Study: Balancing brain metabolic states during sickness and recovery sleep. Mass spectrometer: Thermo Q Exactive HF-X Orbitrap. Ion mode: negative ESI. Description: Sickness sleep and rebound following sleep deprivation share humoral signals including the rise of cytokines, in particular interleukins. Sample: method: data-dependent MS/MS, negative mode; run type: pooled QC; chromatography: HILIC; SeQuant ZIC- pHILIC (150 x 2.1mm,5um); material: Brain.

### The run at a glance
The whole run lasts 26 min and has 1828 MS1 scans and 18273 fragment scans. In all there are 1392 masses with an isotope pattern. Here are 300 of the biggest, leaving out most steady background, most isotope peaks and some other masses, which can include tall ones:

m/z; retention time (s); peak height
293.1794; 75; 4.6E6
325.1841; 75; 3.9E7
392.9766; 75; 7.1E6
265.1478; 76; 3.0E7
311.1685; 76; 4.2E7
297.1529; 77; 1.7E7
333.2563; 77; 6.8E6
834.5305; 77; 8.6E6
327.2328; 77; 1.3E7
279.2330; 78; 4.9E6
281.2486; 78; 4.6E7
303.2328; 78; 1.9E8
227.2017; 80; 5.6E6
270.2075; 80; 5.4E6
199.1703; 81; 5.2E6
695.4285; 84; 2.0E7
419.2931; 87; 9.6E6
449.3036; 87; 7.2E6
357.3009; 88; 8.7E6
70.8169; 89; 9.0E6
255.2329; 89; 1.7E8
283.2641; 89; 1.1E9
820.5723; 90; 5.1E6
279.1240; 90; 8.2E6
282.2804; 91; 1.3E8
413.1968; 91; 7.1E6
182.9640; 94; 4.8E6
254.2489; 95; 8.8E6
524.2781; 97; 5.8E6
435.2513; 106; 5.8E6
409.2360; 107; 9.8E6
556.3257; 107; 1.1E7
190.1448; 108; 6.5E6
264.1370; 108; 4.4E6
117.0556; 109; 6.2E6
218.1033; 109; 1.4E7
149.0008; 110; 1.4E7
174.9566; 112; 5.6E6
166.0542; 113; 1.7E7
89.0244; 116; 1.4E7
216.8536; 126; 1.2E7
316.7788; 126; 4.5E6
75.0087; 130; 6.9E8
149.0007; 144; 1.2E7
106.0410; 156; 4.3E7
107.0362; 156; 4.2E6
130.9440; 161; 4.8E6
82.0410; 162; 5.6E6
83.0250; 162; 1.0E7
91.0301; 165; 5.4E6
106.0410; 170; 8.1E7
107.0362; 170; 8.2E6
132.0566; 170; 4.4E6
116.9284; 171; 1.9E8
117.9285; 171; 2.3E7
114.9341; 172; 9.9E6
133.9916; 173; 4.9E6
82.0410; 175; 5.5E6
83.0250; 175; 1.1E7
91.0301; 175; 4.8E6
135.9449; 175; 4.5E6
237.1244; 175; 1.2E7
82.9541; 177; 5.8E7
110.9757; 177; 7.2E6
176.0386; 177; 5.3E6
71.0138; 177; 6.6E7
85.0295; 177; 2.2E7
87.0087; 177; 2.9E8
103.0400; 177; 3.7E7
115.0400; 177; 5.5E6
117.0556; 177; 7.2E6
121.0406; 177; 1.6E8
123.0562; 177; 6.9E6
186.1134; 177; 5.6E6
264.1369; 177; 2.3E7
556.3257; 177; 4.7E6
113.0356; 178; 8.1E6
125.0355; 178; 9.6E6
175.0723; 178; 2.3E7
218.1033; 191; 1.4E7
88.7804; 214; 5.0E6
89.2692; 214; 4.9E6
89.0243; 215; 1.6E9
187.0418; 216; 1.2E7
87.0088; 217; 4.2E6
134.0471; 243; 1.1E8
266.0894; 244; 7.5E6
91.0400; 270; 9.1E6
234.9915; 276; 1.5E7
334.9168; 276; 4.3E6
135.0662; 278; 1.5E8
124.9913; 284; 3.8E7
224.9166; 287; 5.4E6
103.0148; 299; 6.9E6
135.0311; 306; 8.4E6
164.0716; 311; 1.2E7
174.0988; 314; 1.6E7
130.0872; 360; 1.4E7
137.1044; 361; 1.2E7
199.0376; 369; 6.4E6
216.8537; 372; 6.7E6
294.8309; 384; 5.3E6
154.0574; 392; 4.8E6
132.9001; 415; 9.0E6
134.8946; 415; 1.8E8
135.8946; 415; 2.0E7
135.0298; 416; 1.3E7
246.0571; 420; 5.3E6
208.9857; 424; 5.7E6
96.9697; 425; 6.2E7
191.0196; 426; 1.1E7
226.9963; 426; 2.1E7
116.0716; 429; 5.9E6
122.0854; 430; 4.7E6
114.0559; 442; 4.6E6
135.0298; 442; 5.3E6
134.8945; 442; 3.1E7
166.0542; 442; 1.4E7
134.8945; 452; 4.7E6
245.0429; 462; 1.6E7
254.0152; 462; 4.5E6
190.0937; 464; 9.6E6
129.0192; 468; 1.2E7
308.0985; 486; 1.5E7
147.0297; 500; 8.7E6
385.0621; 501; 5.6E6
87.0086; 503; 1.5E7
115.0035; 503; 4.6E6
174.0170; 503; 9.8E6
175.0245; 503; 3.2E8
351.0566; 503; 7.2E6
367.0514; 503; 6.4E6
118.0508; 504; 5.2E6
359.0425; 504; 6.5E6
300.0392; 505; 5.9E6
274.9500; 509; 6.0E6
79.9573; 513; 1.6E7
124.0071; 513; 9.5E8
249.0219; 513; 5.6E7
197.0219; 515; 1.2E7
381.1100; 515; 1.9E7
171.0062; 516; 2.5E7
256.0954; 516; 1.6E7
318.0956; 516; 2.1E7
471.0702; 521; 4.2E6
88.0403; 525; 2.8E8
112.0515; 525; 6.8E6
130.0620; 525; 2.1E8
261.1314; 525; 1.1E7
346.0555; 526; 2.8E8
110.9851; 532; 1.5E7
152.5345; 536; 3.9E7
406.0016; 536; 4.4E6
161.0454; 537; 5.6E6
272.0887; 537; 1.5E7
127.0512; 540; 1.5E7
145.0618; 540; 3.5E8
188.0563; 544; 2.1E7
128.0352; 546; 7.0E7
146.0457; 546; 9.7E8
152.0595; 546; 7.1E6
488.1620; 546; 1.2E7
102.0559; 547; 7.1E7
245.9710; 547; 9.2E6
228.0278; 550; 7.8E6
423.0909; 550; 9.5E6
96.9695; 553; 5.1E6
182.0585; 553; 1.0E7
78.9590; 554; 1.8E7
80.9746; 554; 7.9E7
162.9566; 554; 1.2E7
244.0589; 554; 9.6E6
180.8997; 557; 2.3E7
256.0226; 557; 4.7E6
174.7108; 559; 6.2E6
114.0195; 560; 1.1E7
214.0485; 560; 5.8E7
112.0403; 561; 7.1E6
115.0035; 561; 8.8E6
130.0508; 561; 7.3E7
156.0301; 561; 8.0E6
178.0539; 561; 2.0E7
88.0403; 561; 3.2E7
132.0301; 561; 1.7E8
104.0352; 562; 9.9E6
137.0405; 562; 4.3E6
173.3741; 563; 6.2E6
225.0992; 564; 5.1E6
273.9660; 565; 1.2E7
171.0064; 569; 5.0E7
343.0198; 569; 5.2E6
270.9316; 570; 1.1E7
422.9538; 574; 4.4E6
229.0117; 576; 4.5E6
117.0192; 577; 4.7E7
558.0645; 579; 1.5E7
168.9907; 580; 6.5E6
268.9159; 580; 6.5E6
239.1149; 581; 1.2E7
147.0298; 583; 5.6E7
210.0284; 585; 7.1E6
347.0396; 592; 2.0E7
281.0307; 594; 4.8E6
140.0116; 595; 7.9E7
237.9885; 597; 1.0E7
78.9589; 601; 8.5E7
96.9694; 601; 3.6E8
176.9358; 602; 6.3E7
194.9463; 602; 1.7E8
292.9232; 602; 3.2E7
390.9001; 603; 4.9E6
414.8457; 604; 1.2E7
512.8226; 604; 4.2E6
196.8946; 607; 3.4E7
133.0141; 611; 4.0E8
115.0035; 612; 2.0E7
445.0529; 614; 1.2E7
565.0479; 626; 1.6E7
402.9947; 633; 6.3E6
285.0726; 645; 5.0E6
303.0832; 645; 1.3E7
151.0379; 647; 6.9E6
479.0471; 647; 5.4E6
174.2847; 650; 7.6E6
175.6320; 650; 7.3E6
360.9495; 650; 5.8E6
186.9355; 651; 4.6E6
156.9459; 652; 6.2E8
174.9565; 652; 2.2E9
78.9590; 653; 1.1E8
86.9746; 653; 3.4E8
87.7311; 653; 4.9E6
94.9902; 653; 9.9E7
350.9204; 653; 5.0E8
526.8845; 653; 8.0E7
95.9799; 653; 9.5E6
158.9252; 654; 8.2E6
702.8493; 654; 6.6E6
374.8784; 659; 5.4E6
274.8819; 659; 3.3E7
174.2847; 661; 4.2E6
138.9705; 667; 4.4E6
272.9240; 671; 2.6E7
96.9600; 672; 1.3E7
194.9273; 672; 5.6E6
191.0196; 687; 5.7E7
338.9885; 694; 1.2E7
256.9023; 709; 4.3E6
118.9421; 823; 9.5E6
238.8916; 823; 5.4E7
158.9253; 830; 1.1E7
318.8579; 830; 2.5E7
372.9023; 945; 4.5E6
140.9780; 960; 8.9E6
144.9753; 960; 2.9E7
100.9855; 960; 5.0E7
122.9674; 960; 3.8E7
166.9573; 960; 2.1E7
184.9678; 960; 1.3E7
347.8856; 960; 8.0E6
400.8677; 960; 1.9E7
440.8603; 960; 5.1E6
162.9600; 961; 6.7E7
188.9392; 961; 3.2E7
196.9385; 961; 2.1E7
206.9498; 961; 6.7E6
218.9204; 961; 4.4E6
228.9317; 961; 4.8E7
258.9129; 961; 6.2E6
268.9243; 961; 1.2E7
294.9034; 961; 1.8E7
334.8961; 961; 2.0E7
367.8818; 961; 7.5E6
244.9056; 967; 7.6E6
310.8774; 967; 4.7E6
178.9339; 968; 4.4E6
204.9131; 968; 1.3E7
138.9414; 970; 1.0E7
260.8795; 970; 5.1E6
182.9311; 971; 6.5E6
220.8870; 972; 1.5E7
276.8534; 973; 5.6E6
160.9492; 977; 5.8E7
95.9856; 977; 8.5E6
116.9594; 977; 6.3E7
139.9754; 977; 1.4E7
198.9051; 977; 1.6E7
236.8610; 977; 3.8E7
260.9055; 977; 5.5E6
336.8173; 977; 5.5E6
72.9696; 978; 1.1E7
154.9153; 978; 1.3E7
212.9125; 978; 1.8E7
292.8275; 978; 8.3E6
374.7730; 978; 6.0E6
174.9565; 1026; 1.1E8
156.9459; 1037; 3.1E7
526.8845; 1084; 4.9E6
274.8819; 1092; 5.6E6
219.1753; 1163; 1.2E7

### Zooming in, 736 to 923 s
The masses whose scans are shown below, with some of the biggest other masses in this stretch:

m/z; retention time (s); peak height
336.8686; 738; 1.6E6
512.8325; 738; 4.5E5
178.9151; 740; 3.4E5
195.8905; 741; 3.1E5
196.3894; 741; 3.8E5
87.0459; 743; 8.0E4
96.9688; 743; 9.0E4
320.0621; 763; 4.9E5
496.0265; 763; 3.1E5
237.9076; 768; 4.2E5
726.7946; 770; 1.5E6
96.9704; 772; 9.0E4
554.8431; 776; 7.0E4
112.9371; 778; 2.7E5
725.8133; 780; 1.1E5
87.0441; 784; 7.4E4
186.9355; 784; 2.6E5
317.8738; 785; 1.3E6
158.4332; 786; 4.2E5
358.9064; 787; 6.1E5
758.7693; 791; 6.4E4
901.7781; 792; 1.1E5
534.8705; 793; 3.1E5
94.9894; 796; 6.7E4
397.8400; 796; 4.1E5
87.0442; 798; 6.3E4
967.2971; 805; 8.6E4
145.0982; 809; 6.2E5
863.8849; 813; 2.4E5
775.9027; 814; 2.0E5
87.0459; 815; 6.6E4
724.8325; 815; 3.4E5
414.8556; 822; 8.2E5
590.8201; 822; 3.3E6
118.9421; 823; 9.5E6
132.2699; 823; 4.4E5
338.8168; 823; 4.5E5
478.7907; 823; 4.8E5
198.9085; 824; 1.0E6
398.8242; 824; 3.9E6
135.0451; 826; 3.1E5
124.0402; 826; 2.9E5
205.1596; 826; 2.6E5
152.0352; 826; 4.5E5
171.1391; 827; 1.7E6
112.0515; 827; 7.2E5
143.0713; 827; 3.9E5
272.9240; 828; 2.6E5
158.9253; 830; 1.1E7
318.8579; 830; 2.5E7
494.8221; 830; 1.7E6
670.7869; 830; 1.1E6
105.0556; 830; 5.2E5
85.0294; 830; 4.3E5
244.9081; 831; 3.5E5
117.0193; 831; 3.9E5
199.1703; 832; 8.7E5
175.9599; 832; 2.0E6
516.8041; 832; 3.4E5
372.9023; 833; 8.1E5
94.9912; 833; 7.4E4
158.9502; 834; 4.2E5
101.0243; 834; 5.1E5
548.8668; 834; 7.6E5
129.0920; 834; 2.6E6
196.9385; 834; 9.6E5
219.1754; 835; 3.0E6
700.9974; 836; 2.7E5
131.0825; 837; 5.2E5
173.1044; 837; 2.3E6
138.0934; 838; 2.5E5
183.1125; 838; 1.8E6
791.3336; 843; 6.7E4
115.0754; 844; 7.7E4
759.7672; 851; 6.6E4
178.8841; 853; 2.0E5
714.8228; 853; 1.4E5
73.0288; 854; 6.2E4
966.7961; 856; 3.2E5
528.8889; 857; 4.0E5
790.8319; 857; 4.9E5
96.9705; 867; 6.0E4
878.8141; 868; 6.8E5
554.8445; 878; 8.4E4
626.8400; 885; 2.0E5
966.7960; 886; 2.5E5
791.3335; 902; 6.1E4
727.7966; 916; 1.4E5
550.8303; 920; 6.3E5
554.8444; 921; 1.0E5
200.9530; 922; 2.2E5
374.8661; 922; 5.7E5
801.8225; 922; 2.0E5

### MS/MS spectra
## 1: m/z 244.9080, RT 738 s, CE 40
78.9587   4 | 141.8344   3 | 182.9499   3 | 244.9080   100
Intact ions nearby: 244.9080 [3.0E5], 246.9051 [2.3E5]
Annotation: Ion formula probably C8Cl3N2O-.

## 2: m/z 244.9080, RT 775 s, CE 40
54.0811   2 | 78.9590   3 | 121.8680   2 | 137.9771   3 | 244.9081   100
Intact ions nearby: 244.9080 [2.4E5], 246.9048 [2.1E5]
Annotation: Ion formula probably C8Cl3N2O-.

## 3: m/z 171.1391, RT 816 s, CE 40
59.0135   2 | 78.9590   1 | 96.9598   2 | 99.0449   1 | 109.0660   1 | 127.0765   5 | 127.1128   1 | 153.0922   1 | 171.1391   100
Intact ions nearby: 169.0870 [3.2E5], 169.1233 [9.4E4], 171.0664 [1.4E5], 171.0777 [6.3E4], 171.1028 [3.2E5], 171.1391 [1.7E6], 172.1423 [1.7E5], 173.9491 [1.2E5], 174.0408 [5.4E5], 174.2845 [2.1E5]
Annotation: Likely formula C10H20O2 ([M-H]-, ion C10H19O2-). Estimated probability 0.97.
Annotated peaks:
- 59.0135: C2H3O2-
- 99.0449: C5H7O2- loss of C5H12
- 109.0660: C7H9O-
- 127.0765: C7H11O2- loss of C3H8
- 127.1128: C8H15O- loss of C2H4O
- 171.1391: C10H19O2- precursor

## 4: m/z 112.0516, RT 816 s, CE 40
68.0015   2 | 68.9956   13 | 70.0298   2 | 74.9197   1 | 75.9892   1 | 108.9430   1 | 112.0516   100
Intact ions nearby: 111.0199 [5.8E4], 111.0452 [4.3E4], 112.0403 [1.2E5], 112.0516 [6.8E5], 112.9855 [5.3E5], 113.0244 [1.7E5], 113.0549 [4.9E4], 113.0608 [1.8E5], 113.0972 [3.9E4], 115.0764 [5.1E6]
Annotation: Ion formula probably C4H6N3O-. A better scan would help confirm this.

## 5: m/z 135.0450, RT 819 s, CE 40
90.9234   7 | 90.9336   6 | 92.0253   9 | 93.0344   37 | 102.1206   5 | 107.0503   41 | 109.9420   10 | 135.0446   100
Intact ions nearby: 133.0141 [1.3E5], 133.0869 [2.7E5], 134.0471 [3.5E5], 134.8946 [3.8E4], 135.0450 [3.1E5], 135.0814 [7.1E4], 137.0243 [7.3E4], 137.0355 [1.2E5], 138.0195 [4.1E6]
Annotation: Likely formula C8H8O2 ([M-H]-, ion C8H7O2-). Estimated probability 0.99. Likely class: Benzene and substituted derivatives.
Annotated peaks:
- 93.0344: C6H5O- loss of C2H2O
- 107.0503: C7H7O- loss of CO
- 135.0446: C8H7O2- precursor
Possible structures for C8H8O2 [M-H]- (probability):
- Phenylacetic acid, O=C(O)Cc1ccccc1: 0.14
- 2-Hydroxyacetophenone, O=C(CO)c1ccccc1: 0.14
- 2'-Hydroxyacetophenone, CC(=O)c1ccccc1O: 0.06
- 3-Hydroxyacetophenone, CC(=O)c1cccc(O)c1: 0.04
- Methyl benzoate, COC(=O)c1ccccc1: 0.03
- none of these: 0.59

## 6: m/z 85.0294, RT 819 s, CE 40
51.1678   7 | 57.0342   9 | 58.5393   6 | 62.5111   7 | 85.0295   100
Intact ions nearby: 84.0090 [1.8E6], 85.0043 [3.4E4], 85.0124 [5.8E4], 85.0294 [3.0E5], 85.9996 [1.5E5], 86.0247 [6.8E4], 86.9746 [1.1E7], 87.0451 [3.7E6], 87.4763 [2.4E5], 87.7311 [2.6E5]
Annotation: Ion formula C4H5O2-; adduct and structure open. A better scan would help confirm this.

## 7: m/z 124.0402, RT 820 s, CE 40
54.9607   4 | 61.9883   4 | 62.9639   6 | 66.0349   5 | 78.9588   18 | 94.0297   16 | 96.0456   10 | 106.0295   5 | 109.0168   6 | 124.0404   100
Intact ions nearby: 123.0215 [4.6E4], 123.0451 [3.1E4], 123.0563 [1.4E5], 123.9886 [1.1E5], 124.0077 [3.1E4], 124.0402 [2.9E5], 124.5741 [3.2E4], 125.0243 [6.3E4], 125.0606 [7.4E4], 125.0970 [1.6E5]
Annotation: Ion formula C6H6NO2-; adduct and structure open. Estimated probability 1.00.
Annotated peaks:
- 66.0349: C4H4N- loss of C2H2O2
- 94.0297: C5H4NO- loss of CH2O
- 96.0456: C5H6NO- loss of CO
- 106.0295: C6H4NO- loss of H2O
- 109.0168: C5H3NO2-•
- 124.0404: C6H6NO2- precursor

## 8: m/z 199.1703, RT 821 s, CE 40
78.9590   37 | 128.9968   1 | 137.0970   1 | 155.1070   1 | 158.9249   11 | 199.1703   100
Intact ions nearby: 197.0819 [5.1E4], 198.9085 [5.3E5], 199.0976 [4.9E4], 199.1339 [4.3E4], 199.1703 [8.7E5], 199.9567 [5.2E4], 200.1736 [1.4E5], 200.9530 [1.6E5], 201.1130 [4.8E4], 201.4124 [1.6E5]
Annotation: Ion formula probably C12H23O2-.

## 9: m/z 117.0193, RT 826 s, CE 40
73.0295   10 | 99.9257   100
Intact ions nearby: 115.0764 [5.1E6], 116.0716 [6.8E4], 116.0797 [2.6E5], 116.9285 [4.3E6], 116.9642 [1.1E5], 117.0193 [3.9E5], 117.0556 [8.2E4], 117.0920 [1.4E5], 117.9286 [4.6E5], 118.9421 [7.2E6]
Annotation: Ion formula C4H5O4-; adduct and structure open. The spectrum may be mixed.

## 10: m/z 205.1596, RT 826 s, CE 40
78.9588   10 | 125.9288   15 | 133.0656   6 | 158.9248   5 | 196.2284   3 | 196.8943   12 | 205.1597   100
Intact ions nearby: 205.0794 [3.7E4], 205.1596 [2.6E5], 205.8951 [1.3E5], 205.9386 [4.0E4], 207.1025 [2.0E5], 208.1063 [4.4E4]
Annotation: Likely formula C14H22O ([M-H]-, ion C14H21O-).

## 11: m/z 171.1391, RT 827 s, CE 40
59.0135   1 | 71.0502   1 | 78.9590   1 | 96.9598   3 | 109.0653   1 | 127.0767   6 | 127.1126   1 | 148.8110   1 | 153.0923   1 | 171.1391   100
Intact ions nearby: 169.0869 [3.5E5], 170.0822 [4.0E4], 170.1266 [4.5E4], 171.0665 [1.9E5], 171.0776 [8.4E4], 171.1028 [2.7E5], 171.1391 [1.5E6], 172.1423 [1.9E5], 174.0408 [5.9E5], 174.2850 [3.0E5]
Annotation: Likely formula C10H20O2 ([M-H]-, ion C10H19O2-). Estimated probability 0.97.
Annotated peaks:
- 59.0135: C2H3O2-
- 71.0502: C4H7O-
- 109.0653: C7H9O-
- 127.0767: C7H11O2- loss of C3H8
- 127.1126: C8H15O- loss of C2H4O
- 171.1391: C10H19O2- precursor

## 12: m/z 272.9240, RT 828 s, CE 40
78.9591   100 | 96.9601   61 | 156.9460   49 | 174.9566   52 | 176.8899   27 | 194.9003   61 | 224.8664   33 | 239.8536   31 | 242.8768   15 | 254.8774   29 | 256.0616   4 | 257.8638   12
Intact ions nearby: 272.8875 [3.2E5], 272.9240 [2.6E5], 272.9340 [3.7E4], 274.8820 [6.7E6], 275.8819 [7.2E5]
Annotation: Reads as inorganic or metal-containing ion. Estimated probability 0.80. The spectrum may be mixed.

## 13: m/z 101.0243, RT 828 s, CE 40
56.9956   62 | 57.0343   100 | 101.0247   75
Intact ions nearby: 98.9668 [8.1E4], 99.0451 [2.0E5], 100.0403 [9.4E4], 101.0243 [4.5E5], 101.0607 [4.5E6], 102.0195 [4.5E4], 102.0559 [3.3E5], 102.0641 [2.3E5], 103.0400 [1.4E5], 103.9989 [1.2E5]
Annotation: Ion formula C4H5O3-; adduct and structure open. A better scan would help confirm this. Estimated probability 0.97. The spectrum may be mixed.
Annotated peaks:
- 57.0343: C3H5O- loss of CO2
- 101.0247: C4H5O3- precursor

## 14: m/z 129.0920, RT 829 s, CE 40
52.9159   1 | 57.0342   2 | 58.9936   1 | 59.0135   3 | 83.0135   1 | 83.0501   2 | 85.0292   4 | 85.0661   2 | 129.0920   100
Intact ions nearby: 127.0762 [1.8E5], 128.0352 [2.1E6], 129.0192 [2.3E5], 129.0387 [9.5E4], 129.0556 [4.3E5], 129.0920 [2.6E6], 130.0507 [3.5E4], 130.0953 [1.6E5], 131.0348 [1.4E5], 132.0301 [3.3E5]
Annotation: Likely formula C7H14O2 ([M-H]-, ion C7H13O2-). Estimated probability 0.94. Likely class: Fatty Acyls.
Annotated peaks:
- 57.0342: C3H5O- loss of C4H8O
- 59.0135: C2H3O2- loss of C5H10
- 83.0501: C5H7O- loss of C2H6O
- 85.0292: C4H5O2- loss of C3H8
- 85.0661: C5H9O- loss of C2H4O
- 129.0920: C7H13O2- precursor

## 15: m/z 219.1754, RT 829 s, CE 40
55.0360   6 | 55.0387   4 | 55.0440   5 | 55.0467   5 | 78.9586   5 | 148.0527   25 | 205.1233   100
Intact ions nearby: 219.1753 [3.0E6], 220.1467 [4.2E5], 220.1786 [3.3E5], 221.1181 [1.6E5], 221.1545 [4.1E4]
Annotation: Ion formula probably C15H23O-. Some main peaks are unassigned, so the spectrum may be mixed.

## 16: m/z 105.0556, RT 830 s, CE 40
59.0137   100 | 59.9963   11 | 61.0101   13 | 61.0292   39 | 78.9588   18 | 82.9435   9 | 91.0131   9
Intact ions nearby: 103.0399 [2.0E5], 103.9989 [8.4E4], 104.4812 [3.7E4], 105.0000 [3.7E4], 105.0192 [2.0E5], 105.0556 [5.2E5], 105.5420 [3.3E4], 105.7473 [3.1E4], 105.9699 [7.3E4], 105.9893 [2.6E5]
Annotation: [M-H]- of C4H10O3; a weak lead is Diethylene glycol, OCCOCCO or something close to it. Estimated probability 0.51. Likely class: Organooxygen compounds.
Annotated peaks:
- 59.0137: C2H3O2- loss of C2H6O
- 61.0292: C2H5O2- loss of C2H4O
Possible structures for C4H10O3 [M-H]- (probability):
- Diethylene glycol, OCCOCCO: 0.49
- none of these: 0.51

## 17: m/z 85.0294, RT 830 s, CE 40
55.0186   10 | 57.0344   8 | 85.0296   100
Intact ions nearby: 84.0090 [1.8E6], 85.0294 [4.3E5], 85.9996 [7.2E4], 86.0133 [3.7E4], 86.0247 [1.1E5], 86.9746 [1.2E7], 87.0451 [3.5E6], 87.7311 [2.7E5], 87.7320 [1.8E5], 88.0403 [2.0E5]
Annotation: Likely formula C4H6O2 ([M-H]-, ion C4H5O2-). Estimated probability 0.99.
Annotated peaks:
- 55.0186: C3H3O- loss of CH2O
- 57.0344: C3H5O- loss of CO
- 85.0296: C4H5O2- precursor
Possible structures for C4H6O2 [M-H]- (probability):
- Methacrylic acid, C=C(C)C(=O)O: 0.33
- Crotonic acid, CC=CC(=O)O: 0.14
- none of these: 0.53

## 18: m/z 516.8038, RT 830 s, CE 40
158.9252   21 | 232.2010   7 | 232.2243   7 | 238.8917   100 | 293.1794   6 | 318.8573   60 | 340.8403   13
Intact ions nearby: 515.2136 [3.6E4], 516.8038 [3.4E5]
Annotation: Reads as inorganic or metal-containing ion. Estimated probability 0.80.

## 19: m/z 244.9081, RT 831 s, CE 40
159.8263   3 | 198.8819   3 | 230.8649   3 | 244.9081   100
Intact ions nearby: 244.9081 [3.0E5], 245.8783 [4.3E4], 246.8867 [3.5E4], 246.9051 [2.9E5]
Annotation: Ion formula probably C8Cl3N2O-.

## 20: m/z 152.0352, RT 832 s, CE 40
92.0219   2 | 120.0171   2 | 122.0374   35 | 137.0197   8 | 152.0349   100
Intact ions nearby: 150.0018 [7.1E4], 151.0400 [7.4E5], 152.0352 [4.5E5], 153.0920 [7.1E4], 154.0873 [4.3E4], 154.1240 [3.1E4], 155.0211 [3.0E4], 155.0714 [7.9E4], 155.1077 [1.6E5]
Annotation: Likely formula C7H7NO3 ([M-H]-, ion C7H6NO3-).

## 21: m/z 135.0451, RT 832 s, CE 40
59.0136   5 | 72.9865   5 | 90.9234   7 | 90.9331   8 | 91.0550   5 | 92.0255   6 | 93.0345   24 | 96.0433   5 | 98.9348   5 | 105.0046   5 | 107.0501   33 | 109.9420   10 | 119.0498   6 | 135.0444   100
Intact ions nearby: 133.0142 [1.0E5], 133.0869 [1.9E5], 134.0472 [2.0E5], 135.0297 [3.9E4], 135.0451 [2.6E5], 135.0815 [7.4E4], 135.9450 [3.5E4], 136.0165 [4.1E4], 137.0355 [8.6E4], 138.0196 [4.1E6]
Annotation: Likely formula C8H8O2 ([M-H]-, ion C8H7O2-). Estimated probability 0.97.
Annotated peaks:
- 59.0136: C2H3O2- loss of C6H4
- 91.0550: C7H7- loss of CO2
- 93.0345: C6H5O- loss of C2H2O
- 107.0501: C7H7O- loss of CO
- 135.0444: C8H7O2- precursor
Possible structures for C8H8O2 [M-H]- (probability):
- Phenylacetic acid, O=C(O)Cc1ccccc1: 0.14
- 2-Hydroxyacetophenone, O=C(CO)c1ccccc1: 0.14
- 2'-Hydroxyacetophenone, CC(=O)c1ccccc1O: 0.06
- 3-Hydroxyacetophenone, CC(=O)c1cccc(O)c1: 0.04
- Methyl benzoate, COC(=O)c1ccccc1: 0.03
- none of these: 0.59

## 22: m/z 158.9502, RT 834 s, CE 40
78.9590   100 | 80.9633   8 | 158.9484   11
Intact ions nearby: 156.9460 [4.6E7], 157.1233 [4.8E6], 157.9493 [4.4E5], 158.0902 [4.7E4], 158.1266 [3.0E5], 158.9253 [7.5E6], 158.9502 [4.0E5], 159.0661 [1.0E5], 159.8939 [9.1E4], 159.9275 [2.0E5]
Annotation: Reads as inorganic or metal-containing ion. Estimated probability 0.80. The spectrum may be mixed.

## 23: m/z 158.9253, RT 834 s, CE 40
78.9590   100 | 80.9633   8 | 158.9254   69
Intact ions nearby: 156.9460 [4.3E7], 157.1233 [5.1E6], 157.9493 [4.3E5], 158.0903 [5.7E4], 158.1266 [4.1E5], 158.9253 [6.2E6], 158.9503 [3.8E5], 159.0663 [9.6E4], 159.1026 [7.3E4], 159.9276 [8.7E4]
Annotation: Reads as inorganic or metal-containing ion. Estimated probability 0.80.

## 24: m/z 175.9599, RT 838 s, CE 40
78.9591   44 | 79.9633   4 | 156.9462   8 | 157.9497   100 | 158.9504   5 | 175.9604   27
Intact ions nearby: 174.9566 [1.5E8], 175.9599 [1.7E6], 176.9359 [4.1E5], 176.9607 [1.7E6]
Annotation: Reads as inorganic or metal-containing ion. Estimated probability 0.80.

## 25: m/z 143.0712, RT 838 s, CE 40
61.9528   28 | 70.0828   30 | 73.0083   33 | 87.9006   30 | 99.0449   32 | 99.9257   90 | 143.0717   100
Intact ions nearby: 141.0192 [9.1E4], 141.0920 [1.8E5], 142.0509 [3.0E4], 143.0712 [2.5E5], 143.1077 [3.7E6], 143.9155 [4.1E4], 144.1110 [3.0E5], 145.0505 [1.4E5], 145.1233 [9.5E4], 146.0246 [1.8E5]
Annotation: Ion formula probably C7H11O3-. The spectrum may be mixed.

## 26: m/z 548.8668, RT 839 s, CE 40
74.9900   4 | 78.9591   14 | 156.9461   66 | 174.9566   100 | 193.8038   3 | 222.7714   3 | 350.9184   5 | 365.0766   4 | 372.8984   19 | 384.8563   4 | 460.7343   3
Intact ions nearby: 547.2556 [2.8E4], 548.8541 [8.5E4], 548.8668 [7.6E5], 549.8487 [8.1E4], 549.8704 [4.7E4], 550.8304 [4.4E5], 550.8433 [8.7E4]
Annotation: Reads as inorganic or metal-containing ion. Estimated probability 0.80.

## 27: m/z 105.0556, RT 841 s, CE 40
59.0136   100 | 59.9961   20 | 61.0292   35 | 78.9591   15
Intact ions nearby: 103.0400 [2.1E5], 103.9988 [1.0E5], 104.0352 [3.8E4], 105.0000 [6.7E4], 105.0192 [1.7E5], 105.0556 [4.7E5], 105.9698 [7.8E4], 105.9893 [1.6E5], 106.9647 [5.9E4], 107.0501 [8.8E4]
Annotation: [M-H]- of C4H10O3; a weak lead is Diethylene glycol, OCCOCCO or something close to it. Estimated probability 0.51. Likely class: Organooxygen compounds.
Annotated peaks:
- 59.0136: C2H3O2- loss of C2H6O
- 61.0292: C2H5O2- loss of C2H4O
Possible structures for C4H10O3 [M-H]- (probability):
- Diethylene glycol, OCCOCCO: 0.50
- none of these: 0.50

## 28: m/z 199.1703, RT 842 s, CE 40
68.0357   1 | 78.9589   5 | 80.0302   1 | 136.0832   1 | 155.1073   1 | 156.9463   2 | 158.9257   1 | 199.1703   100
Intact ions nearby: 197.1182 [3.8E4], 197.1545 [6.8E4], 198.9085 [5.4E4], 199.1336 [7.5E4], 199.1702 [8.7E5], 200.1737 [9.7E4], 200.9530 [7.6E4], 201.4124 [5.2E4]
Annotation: Ion formula probably C12H23O2-.

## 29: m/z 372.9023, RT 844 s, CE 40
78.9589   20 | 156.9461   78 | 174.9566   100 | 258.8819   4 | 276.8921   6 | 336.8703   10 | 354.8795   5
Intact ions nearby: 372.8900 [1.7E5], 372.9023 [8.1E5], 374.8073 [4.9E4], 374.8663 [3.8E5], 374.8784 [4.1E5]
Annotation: Reads as inorganic or metal-containing ion. Estimated probability 0.80.

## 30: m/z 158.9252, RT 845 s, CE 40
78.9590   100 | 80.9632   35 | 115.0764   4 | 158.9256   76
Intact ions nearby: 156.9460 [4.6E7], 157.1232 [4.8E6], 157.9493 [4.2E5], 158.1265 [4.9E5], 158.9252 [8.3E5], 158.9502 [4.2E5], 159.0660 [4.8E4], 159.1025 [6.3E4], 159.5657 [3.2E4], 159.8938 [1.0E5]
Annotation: Reads as inorganic or metal-containing ion. Estimated probability 0.80.

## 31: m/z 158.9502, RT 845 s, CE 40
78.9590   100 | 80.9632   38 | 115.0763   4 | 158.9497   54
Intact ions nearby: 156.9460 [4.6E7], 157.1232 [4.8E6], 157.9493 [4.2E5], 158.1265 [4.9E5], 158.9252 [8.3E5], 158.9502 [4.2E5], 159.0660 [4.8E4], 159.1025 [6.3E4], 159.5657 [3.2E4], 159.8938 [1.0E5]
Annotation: Reads as inorganic or metal-containing ion. Estimated probability 0.80. The spectrum may be mixed.

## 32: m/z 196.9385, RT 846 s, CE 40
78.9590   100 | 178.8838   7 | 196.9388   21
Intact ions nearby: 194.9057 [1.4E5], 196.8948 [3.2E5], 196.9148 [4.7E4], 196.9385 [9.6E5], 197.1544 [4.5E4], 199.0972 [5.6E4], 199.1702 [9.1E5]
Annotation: Likely Medronic acid, O=P(O)(O)CP(=O)(O)O (CH6O6P2, [M+Na-2H]-). Estimated probability 0.76. Likely class: Organic phosphonic acids and derivatives. Another ion of the same compound would help confirm this.
Annotated peaks:
- 78.9590: O3P- metaphosphate
- 196.9388: CH4NaO6P2- precursor

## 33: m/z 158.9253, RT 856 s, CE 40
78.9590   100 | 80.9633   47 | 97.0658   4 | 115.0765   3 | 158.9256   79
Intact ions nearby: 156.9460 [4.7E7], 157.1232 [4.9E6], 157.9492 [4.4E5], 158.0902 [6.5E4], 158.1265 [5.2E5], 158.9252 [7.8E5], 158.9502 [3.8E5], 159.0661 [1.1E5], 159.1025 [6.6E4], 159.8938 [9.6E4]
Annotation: Reads as inorganic or metal-containing ion. Estimated probability 0.80.

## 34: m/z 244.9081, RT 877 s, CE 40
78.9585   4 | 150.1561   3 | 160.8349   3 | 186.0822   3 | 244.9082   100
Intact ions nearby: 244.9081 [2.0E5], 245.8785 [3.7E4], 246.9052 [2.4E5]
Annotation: Ion formula probably C8Cl3N2O-.

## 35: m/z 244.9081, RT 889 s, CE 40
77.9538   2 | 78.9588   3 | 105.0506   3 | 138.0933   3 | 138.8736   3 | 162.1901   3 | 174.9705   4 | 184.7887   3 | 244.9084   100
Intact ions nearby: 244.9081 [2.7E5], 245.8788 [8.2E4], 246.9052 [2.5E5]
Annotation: Ion formula probably C8Cl3N2O-.

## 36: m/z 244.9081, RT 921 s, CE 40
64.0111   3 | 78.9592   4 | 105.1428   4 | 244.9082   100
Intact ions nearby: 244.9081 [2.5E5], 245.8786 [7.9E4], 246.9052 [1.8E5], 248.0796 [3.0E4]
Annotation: Ion formula probably C8Cl3N2O-.

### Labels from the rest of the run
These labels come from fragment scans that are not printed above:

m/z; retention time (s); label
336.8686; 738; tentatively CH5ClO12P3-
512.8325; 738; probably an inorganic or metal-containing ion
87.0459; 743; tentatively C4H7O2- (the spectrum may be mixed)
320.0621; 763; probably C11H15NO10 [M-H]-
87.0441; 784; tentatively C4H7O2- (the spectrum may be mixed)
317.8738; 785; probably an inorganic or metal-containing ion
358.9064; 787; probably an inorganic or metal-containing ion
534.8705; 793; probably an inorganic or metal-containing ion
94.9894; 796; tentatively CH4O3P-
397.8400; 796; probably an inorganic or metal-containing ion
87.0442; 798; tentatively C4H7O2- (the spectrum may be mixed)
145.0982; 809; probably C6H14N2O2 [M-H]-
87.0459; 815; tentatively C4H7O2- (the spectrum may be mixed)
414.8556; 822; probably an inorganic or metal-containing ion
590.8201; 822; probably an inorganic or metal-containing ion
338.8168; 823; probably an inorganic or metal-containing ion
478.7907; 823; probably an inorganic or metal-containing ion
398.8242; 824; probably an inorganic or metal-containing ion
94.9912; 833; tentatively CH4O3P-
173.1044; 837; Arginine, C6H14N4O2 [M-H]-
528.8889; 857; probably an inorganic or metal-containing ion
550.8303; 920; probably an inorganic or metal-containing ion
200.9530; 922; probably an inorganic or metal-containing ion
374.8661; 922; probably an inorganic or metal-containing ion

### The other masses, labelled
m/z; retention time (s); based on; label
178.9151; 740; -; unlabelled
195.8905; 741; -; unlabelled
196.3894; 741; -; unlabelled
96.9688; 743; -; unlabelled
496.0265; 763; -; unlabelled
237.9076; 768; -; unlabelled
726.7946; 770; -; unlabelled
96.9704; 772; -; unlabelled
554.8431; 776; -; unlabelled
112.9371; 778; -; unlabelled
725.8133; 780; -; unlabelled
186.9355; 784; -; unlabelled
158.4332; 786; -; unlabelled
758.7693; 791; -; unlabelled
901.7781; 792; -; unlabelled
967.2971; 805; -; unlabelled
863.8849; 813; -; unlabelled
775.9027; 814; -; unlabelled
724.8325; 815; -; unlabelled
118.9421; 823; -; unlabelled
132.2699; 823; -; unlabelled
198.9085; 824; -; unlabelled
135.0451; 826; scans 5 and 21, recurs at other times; probably C8H8O2 [M-H]- (perhaps background, or a peak's tail)
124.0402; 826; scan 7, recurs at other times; C6H6NO2- (perhaps background, or a peak's tail)
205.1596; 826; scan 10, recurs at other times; probably C14H22O [M-H]- (perhaps background, or a peak's tail)
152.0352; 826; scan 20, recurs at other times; probably C7H7NO3 [M-H]- (perhaps background, or a peak's tail)
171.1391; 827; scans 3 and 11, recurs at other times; probably C10H20O2 [M-H]- (perhaps background, or a peak's tail)
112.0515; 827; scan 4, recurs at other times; tentatively C4H6N3O- (perhaps background, or a peak's tail)
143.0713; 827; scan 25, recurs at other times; tentatively C7H11O3- (the spectrum may be mixed) (perhaps background, or a peak's tail)
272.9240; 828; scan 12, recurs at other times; probably an inorganic or metal-containing ion (perhaps background, or a peak's tail)
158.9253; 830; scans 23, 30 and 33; probably an inorganic or metal-containing ion
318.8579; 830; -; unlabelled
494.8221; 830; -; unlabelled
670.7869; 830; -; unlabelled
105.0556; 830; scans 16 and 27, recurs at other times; tentatively Diethylene glycol or an isomer, C4H10O3 [M-H]-, usually a lab contaminant (perhaps background, or a peak's tail)
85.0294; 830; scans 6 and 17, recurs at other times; probably C4H6O2 [M-H]- (perhaps background, or a peak's tail)
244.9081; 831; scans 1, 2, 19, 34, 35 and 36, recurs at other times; tentatively C8Cl3N2O- (perhaps background, or a peak's tail)
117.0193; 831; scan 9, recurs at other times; probably C4H5O4- (the spectrum may be mixed) (perhaps background, or a peak's tail)
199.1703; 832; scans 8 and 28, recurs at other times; tentatively C12H23O2- (perhaps background, or a peak's tail)
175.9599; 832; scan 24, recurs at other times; probably an inorganic or metal-containing ion (perhaps background, or a peak's tail)
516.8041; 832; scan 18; probably an inorganic or metal-containing ion
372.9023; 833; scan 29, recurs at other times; probably an inorganic or metal-containing ion (perhaps background, or a peak's tail)
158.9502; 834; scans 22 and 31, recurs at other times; probably an inorganic or metal-containing ion (perhaps background, or a peak's tail)
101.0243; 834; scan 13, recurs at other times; probably C4H5O3- (the spectrum may be mixed) (perhaps background, or a peak's tail)
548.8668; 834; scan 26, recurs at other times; probably an inorganic or metal-containing ion (perhaps background, or a peak's tail)
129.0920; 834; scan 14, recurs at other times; probably C7H14O2 [M-H]- (perhaps background, or a peak's tail)
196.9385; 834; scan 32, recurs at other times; likely Medronic acid, CH6O6P2 [M+Na-2H]- (perhaps background, or a peak's tail)
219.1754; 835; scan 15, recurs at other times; tentatively C15H23O- (the spectrum may be mixed) (perhaps background, or a peak's tail)
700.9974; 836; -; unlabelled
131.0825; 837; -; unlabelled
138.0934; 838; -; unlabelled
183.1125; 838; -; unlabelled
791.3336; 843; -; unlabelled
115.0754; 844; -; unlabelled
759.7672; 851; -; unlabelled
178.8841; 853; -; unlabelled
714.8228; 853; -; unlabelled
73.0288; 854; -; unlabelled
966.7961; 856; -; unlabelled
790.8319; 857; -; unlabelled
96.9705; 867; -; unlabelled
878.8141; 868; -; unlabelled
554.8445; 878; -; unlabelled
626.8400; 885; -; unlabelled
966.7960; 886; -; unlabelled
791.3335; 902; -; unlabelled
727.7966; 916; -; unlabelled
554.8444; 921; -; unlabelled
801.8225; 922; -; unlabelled